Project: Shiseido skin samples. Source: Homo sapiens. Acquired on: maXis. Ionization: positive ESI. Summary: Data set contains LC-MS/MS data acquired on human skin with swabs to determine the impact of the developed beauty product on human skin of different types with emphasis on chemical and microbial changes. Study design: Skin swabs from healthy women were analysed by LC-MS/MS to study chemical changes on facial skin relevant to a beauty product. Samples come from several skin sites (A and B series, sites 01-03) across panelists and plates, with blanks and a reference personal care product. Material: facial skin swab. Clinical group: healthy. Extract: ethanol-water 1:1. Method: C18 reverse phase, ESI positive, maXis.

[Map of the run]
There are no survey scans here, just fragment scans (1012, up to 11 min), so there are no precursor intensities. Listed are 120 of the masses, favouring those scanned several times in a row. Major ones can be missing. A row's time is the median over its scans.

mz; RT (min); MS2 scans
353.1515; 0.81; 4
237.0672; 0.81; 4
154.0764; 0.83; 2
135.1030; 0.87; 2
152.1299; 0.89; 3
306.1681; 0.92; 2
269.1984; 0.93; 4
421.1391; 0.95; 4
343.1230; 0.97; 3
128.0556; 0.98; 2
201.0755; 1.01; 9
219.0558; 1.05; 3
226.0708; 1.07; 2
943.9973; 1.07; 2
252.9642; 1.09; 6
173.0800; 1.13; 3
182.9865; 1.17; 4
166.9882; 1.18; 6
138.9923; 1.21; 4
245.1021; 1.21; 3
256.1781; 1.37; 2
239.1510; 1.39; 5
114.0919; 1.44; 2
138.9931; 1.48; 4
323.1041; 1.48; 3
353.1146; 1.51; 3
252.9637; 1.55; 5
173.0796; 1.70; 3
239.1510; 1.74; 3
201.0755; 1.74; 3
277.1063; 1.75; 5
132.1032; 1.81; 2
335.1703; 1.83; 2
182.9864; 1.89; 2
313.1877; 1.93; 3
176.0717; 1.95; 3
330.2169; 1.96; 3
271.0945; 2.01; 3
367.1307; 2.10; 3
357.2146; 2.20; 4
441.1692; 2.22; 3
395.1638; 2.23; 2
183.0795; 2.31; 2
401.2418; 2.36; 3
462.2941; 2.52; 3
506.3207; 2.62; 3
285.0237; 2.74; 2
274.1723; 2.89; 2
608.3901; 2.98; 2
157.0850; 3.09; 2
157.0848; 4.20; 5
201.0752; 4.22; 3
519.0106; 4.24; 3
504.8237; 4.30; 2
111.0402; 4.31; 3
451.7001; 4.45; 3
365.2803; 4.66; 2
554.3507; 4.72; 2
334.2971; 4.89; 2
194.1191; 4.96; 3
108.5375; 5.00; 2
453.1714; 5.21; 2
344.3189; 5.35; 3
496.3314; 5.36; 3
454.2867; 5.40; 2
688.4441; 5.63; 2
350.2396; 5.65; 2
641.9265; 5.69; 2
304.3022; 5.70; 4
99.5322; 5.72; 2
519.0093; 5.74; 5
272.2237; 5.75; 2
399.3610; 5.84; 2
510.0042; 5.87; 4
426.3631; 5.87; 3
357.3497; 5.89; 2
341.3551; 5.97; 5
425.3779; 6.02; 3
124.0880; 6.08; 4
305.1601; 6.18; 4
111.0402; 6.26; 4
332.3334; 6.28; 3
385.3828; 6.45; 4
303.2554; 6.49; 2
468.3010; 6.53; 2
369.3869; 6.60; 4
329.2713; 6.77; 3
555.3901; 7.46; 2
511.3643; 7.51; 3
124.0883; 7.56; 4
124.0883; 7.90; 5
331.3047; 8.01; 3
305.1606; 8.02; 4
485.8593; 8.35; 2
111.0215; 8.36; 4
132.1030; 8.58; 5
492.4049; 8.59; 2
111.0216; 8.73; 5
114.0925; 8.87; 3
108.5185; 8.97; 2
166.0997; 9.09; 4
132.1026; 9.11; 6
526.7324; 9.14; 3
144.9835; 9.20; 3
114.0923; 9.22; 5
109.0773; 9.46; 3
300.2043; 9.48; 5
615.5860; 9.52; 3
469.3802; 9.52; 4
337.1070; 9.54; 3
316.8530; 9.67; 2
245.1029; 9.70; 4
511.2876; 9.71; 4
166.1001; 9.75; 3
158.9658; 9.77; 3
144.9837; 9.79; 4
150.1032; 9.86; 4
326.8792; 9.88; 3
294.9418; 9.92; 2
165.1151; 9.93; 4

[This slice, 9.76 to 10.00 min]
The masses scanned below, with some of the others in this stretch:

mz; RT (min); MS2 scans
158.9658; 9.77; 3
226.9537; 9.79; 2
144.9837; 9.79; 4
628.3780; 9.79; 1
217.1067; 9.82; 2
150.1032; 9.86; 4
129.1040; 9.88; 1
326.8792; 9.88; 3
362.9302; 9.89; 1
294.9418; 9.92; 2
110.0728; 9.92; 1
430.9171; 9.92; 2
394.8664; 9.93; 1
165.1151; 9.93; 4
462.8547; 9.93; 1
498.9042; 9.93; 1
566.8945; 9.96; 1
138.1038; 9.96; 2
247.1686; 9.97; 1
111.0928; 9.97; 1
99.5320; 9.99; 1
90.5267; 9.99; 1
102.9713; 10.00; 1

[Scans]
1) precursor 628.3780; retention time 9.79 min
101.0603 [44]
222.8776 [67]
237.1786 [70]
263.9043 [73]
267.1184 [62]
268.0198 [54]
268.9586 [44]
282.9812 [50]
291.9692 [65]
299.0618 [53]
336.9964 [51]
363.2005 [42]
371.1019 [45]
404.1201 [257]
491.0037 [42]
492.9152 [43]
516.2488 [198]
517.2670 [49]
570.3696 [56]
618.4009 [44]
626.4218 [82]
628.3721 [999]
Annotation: [M+H]+ of C38H49N3O5; best candidate, uncertain: Bemotrizinol, CCCCC(CC)COc1ccc(-c2nc(-c3ccc(OC)cc3)nc(-c3ccc(OCC(CC)CCCC)cc3O)n2)c(O)c1. (p = 0.56). Class: Phenol ethers.
Chance of each structure for C38H49N3O5 [M+H]+:
- 0.56 Bemotrizinol, CCCCC(CC)COc1ccc(-c2nc(-c3ccc(OC)cc3)nc(-c3ccc(OCC(CC)CCCC)cc3O)n2)c(O)c1
- 0.03 CCCCC(CC)COc1cc(O)cc(-c2nc(-c3ccc(OC)cc3)nc(-c3ccc(OCC(CC)CCCC)cc3O)n2)c1
- 0.41 other
Annotated peaks:
- m/z 101.0603 C5H9O2+
- m/z 237.1786 C10H25N2O4+
- m/z 267.1184 C21H15+
- m/z 371.1019 C22H15N2O4+
- m/z 404.1201 C22H18N3O5+
- m/z 516.2488 C30H34N3O5+
- m/z 517.2670 C31H37N2O5+
- m/z 570.3696 C36H48N3O3+
- m/z 628.3721 precursor

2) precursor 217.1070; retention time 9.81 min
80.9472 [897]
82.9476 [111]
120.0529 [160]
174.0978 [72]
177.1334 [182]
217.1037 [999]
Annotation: Reads as inorganic or metal-containing ion. A better scan would help confirm this. (p = 0.72)

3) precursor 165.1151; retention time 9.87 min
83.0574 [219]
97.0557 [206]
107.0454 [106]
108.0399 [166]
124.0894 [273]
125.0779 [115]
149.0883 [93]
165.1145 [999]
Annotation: Best ion formula, uncertain: C8H13N4+. A better scan would help confirm this.

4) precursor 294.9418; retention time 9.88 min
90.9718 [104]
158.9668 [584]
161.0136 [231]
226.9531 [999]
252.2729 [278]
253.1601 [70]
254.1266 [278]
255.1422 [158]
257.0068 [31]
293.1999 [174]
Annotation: Reads as salt cluster ion. A better scan would help confirm this. (p = 0.91)

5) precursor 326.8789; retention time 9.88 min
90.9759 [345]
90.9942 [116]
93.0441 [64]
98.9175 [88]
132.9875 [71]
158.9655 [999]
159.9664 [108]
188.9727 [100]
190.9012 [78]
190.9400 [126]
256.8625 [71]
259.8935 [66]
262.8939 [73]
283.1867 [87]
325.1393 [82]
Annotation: Likely salt cluster ion: C2H4O4Cl2F3Na3K+. A better scan would help confirm this. (p = 0.94)

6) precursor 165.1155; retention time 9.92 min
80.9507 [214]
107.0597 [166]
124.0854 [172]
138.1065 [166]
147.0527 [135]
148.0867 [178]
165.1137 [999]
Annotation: Best ion formula, uncertain: C8H13N4+. A better scan would help confirm this. (p = 0.89).
Annotated peaks:
- m/z 107.0597 C6H7N2+
- m/z 124.0854 C6H10N3+
- m/z 148.0867 C8H10N3+
- m/z 165.1137 precursor

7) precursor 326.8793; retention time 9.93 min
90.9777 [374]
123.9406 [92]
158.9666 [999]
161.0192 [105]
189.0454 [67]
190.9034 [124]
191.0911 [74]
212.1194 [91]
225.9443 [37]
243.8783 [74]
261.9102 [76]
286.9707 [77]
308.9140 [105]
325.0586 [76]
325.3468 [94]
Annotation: Likely salt cluster ion: C2H4O4Cl2F3Na3K+. A better scan would help confirm this. (p = 0.94)

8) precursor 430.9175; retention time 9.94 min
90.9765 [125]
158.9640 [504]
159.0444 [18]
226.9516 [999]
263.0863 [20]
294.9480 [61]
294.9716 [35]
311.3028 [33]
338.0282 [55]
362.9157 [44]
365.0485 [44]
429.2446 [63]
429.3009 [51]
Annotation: Reads as salt cluster ion. (p = 0.80)

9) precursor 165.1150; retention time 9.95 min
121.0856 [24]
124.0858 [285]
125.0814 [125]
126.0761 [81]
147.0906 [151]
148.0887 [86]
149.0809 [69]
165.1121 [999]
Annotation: Best ion formula, uncertain: C8H13N4+. A better scan would help confirm this. (p = 0.84).
Annotated peaks:
- m/z 124.0858 C6H10N3+
- m/z 125.0814 C5H9N4+
- m/z 148.0887 C8H10N3+
- m/z 149.0809 C7H9N4+
- m/z 165.1121 precursor

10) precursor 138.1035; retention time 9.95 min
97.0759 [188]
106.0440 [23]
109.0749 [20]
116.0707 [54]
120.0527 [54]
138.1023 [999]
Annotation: Best ion formula, uncertain: C7H12N3+. (p = 0.72).
Annotated peaks:
- m/z 97.0759 C5H9N2+
- m/z 109.0749 C6H9N2+
- m/z 138.1023 precursor

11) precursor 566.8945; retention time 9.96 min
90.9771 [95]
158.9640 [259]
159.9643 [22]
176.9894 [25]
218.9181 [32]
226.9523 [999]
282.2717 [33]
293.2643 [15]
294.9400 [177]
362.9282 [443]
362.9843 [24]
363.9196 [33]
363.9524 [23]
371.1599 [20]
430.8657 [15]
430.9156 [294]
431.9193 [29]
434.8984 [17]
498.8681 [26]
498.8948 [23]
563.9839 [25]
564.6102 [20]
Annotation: Reads as inorganic or metal-containing ion. (p = 0.80)

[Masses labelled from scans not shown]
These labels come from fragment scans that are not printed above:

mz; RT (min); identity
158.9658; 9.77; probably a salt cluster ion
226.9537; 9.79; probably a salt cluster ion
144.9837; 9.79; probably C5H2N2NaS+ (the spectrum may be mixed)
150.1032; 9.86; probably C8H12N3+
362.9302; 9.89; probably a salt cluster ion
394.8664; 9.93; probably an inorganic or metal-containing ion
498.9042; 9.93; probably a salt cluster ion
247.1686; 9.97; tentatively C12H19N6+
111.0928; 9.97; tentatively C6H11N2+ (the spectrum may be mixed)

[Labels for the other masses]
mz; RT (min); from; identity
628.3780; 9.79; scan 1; tentatively Bemotrizinol, C38H49N3O5 [M+H]+, usually a lab contaminant
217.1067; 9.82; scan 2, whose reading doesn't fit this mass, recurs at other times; unknown (perhaps background, or a peak's tail)
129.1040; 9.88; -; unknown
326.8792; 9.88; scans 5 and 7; probably a salt cluster ion
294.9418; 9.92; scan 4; probably a salt cluster ion
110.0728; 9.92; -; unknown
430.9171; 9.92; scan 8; probably a salt cluster ion
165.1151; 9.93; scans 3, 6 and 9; tentatively C8H13N4+
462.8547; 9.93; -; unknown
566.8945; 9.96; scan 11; probably an inorganic or metal-containing ion
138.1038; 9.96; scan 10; tentatively C7H12N3+
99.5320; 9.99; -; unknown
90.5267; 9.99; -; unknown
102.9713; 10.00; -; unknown